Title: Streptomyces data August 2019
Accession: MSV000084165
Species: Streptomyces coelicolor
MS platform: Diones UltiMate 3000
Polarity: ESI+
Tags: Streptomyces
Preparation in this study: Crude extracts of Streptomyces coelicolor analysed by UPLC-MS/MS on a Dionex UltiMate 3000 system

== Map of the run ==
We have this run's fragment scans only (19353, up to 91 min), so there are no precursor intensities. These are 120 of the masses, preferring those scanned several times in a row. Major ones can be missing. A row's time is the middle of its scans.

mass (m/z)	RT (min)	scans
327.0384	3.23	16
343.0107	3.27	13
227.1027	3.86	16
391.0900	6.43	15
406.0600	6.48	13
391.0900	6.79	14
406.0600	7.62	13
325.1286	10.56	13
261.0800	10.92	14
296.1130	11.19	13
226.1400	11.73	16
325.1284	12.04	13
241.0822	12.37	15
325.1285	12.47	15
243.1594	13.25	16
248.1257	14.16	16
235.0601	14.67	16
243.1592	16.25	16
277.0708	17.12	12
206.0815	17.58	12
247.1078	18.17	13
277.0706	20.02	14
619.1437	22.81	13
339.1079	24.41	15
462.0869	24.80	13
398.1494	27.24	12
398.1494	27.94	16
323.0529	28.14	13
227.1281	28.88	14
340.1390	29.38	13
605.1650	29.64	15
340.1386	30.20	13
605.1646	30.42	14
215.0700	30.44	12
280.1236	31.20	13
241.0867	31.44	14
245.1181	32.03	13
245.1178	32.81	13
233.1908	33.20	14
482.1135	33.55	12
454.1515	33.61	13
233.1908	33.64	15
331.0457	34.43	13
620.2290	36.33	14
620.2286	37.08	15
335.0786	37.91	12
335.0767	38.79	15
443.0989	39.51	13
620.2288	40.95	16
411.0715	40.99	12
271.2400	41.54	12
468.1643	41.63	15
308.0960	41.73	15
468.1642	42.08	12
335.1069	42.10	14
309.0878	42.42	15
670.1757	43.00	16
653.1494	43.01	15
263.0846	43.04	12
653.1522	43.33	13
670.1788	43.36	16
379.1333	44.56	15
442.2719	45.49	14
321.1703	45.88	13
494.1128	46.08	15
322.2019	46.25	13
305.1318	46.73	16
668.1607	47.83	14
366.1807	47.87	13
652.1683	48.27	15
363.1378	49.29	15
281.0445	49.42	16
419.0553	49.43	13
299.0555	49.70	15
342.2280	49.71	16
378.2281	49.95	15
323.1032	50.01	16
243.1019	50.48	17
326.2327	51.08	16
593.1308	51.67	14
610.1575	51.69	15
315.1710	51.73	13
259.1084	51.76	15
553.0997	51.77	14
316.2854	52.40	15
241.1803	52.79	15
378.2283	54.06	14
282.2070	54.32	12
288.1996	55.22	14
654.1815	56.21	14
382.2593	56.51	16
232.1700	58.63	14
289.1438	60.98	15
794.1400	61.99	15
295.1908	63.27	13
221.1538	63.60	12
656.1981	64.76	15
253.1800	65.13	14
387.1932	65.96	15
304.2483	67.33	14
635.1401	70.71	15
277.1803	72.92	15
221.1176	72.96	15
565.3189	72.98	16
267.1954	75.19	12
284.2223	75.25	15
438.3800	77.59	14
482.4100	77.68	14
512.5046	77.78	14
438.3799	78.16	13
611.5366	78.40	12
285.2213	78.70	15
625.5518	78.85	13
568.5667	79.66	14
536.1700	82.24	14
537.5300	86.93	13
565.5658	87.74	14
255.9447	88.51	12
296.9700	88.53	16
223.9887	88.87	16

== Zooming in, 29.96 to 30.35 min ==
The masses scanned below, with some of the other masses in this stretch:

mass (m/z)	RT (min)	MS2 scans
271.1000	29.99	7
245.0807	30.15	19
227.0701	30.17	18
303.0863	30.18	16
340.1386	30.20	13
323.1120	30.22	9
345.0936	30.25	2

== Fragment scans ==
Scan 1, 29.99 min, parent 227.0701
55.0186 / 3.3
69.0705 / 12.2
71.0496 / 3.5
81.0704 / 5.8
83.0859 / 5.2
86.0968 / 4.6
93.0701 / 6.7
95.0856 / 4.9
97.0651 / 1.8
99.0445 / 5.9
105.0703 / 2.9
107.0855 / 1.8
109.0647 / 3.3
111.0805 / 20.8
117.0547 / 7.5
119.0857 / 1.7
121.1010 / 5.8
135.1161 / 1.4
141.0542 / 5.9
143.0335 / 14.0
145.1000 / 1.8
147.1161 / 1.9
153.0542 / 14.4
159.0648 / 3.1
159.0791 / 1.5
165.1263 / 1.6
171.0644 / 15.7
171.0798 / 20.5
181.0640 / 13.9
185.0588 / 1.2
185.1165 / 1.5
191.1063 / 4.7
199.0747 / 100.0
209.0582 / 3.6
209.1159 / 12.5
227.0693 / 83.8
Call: Ion formula C14H11O3+; adduct and structure open. Confidence 0.96.
Peak assignments:
  171.0798: C12H11O+ loss of C2O2
  181.0640: C13H9O+ loss of CH2O2
  199.0747: C13H11O2+ loss of CO
  227.0693: C14H11O3+ (precursor)

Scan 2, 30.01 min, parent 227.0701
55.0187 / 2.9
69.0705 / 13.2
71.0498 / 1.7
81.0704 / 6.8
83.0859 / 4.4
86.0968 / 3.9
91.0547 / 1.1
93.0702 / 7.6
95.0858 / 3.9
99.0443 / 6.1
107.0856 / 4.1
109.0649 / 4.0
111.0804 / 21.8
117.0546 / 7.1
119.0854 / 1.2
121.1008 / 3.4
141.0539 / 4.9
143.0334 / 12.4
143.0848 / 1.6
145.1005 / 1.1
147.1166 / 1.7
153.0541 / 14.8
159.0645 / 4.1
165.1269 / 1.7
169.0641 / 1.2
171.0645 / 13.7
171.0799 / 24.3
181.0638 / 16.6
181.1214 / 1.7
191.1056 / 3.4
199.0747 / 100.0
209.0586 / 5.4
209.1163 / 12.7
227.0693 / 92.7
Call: Ion formula C14H11O3+; adduct and structure open. Confidence 1.00.
Peak assignments:
  171.0799: C12H11O+ loss of C2O2
  181.0638: C13H9O+ loss of CH2O2
  199.0747: C13H11O2+ loss of CO
  209.0586: C14H9O2+ loss of H2O
  227.0693: C14H11O3+ (precursor)

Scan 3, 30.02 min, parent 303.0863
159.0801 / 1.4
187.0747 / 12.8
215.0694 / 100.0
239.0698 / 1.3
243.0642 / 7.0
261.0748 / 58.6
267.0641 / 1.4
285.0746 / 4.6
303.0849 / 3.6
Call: Likely formula C16H14O6 ([M+H]+, ion C16H15O6+). Confidence 0.97.
Peak assignments:
  187.0747: C12H11O2+ loss of C4H4O4
  215.0694: C13H11O3+ loss of C3H4O3
  243.0642: C14H11O4+ loss of C2H4O2
  261.0748: C14H13O5+ loss of C2H2O
  285.0746: C16H13O5+ loss of H2O
  303.0849: C16H15O6+ (precursor)

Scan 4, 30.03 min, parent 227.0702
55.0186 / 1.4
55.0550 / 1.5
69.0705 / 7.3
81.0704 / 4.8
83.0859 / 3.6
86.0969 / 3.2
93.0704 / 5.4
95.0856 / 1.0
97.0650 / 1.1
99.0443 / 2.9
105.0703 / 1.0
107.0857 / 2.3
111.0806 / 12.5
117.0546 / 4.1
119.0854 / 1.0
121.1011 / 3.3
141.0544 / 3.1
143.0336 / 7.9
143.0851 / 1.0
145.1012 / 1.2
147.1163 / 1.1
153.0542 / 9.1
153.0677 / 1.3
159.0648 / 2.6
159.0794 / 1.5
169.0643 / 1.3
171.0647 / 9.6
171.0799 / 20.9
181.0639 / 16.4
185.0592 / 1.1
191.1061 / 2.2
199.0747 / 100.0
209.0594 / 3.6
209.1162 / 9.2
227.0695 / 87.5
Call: Ion formula C14H11O3+; adduct and structure open. Confidence 1.00.
Peak assignments:
  171.0799: C12H11O+ loss of C2O2
  181.0639: C13H9O+ loss of CH2O2
  199.0747: C13H11O2+ loss of CO
  227.0695: C14H11O3+ (precursor)

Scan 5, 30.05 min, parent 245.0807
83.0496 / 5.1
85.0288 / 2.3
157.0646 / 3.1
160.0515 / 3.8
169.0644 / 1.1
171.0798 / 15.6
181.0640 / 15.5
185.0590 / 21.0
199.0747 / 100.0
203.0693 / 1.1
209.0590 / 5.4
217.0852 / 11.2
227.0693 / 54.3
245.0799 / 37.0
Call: Ion formula C14H13O4+; adduct and structure open. Confidence 1.00.
Peak assignments:
  83.0496: C5H7O+ loss of C9H6O3
  171.0798: C12H11O+ loss of C2H2O3
  181.0640: C13H9O+ loss of CH2O2 + H2O
  185.0590: C12H9O2+ loss of C2H4O2
  199.0747: C13H11O2+ loss of CH2O2
  209.0590: C14H9O2+ loss of 2 H2O
  217.0852: C13H13O3+ loss of CO
  227.0693: C14H11O3+ loss of H2O
  245.0799: C14H13O4+ (precursor)

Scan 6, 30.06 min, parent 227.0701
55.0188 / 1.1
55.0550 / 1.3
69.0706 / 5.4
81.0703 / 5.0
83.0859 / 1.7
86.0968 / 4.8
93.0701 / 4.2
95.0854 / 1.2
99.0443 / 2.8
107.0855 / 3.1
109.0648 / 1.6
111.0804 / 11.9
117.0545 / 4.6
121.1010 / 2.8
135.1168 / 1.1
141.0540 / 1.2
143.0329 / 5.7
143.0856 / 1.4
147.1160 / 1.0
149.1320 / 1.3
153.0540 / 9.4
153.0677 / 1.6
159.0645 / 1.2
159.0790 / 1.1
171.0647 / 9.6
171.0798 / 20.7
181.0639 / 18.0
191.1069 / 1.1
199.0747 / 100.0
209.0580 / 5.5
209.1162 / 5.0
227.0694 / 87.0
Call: Ion formula C14H11O3+; adduct and structure open. Confidence 1.00.
Peak assignments:
  171.0798: C12H11O+ loss of C2O2
  181.0639: C13H9O+ loss of CH2O2
  199.0747: C13H11O2+ loss of CO
  227.0694: C14H11O3+ (precursor)

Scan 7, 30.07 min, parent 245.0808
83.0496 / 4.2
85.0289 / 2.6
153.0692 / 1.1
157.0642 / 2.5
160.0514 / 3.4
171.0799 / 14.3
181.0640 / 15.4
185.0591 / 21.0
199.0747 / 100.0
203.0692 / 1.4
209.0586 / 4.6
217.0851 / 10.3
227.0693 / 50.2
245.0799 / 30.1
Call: Ion formula C14H13O4+; adduct and structure open. Confidence 1.00.
Peak assignments:
  83.0496: C5H7O+ loss of C9H6O3
  171.0799: C12H11O+ loss of C2H2O3
  181.0640: C13H9O+ loss of CH2O2 + H2O
  185.0591: C12H9O2+ loss of C2H4O2
  199.0747: C13H11O2+ loss of CH2O2
  209.0586: C14H9O2+ loss of 2 H2O
  217.0851: C13H13O3+ loss of CO
  227.0693: C14H11O3+ loss of H2O
  245.0799: C14H13O4+ (precursor)

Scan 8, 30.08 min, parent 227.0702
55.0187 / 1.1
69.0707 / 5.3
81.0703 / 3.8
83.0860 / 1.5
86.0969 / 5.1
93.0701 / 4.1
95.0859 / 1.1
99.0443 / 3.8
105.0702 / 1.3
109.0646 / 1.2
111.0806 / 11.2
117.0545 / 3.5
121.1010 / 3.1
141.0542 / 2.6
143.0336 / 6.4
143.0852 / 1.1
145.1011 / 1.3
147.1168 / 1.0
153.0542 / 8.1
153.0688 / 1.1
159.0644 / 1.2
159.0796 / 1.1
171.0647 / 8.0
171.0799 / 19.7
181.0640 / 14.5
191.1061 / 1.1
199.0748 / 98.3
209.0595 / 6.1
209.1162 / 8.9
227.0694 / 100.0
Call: Ion formula C14H11O3+; adduct and structure open. Confidence 1.00.
Peak assignments:
  171.0799: C12H11O+ loss of C2O2
  181.0640: C13H9O+ loss of CH2O2
  199.0748: C13H11O2+ loss of CO
  209.0595: C14H9O2+ loss of H2O
  227.0694: C14H11O3+ (precursor)

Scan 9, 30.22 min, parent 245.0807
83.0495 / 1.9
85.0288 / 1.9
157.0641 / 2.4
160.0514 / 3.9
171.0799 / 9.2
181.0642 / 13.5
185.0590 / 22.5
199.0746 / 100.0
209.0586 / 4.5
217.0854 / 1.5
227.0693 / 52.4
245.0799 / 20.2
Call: Ion formula C14H13O4+; adduct and structure open. Confidence 1.00.
Peak assignments:
  171.0799: C12H11O+ loss of C2H2O3
  181.0642: C13H9O+ loss of CH2O2 + H2O
  185.0590: C12H9O2+ loss of C2H4O2
  199.0746: C13H11O2+ loss of CH2O2
  209.0586: C14H9O2+ loss of 2 H2O
  227.0693: C14H11O3+ loss of H2O
  245.0799: C14H13O4+ (precursor)

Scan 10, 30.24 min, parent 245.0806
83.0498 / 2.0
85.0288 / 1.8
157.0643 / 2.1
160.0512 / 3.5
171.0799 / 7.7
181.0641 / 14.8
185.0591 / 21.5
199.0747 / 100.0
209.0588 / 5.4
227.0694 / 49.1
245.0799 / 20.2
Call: Ion formula C14H13O4+; adduct and structure open. Confidence 1.00.
Peak assignments:
  171.0799: C12H11O+ loss of C2H2O3
  181.0641: C13H9O+ loss of CH2O2 + H2O
  185.0591: C12H9O2+ loss of C2H4O2
  199.0747: C13H11O2+ loss of CH2O2
  209.0588: C14H9O2+ loss of 2 H2O
  227.0694: C14H11O3+ loss of H2O
  245.0799: C14H13O4+ (precursor)

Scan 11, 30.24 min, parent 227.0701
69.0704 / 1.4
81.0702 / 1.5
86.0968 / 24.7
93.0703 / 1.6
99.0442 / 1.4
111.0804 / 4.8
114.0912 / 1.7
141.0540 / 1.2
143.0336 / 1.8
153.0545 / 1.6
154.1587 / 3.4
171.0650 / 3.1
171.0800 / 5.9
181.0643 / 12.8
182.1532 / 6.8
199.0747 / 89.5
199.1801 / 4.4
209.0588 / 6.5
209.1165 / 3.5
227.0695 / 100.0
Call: Formula only (level 4): ion C14H11O3+; adduct uncertain.
Peak assignments:
  171.0800: C12H11O+ loss of C2O2
  181.0643: C13H9O+ loss of CH2O2
  199.0747: C13H11O2+ loss of CO
  209.0588: C14H9O2+ loss of H2O
  227.0695: C14H11O3+ (precursor)

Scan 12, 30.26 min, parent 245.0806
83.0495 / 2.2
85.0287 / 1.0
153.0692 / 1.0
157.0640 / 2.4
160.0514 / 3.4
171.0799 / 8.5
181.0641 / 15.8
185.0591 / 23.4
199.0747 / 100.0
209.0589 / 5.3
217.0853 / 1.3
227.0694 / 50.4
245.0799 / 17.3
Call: Ion formula C14H13O4+; adduct and structure open. Confidence 1.00.
Peak assignments:
  171.0799: C12H11O+ loss of C2H2O3
  181.0641: C13H9O+ loss of CH2O2 + H2O
  185.0591: C12H9O2+ loss of C2H4O2
  199.0747: C13H11O2+ loss of CH2O2
  209.0589: C14H9O2+ loss of 2 H2O
  227.0694: C14H11O3+ loss of H2O
  245.0799: C14H13O4+ (precursor)

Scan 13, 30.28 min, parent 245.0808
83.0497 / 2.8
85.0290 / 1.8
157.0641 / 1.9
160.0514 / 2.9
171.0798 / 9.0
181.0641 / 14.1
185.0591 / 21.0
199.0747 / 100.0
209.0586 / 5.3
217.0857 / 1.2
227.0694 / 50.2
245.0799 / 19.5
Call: Ion formula C14H13O4+; adduct and structure open. Confidence 1.00.
Peak assignments:
  171.0798: C12H11O+ loss of C2H2O3
  181.0641: C13H9O+ loss of CH2O2 + H2O
  185.0591: C12H9O2+ loss of C2H4O2
  199.0747: C13H11O2+ loss of CH2O2
  209.0586: C14H9O2+ loss of 2 H2O
  227.0694: C14H11O3+ loss of H2O
  245.0799: C14H13O4+ (precursor)

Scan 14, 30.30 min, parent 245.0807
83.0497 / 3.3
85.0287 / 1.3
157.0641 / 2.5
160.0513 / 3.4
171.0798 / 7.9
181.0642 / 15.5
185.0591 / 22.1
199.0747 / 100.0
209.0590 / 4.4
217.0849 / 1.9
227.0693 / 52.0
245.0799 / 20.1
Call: Ion formula C14H13O4+; adduct and structure open. Confidence 1.00.
Peak assignments:
  171.0798: C12H11O+ loss of C2H2O3
  181.0642: C13H9O+ loss of CH2O2 + H2O
  185.0591: C12H9O2+ loss of C2H4O2
  199.0747: C13H11O2+ loss of CH2O2
  209.0590: C14H9O2+ loss of 2 H2O
  227.0693: C14H11O3+ loss of H2O
  245.0799: C14H13O4+ (precursor)

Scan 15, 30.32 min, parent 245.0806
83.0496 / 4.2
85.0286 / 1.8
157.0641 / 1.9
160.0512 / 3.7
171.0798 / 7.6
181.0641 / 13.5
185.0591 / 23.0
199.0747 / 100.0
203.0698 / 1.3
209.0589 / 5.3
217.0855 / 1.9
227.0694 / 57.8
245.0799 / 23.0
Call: Ion formula C14H13O4+; adduct and structure open. Confidence 1.00.
Peak assignments:
  83.0496: C5H7O+ loss of C9H6O3
  171.0798: C12H11O+ loss of C2H2O3
  181.0641: C13H9O+ loss of CH2O2 + H2O
  185.0591: C12H9O2+ loss of C2H4O2
  199.0747: C13H11O2+ loss of CH2O2
  209.0589: C14H9O2+ loss of 2 H2O
  227.0694: C14H11O3+ loss of H2O
  245.0799: C14H13O4+ (precursor)

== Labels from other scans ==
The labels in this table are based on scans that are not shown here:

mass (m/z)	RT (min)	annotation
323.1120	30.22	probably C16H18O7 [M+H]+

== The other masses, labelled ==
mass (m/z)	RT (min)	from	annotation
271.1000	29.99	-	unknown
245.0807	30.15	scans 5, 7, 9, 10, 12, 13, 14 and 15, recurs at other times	C14H13O4+ (perhaps background, or a peak's tail)
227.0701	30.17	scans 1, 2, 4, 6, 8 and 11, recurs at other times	C14H11O3+ (perhaps background, or a peak's tail)
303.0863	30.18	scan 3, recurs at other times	probably C16H14O6 [M+H]+ (perhaps background, or a peak's tail)
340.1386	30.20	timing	probably [M+NH4]+ of the molecule that gives 323.1120 (C16H18O7)
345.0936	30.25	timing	probably [M+Na]+ of the molecule that gives 323.1120 (C16H18O7)

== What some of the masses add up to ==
- At 30.22 min, 3 masses probably come from one molecule, C16H18O7: 323.1120 [M+H]+, 345.0936 [M+Na]+ and 340.1386 [M+NH4]+.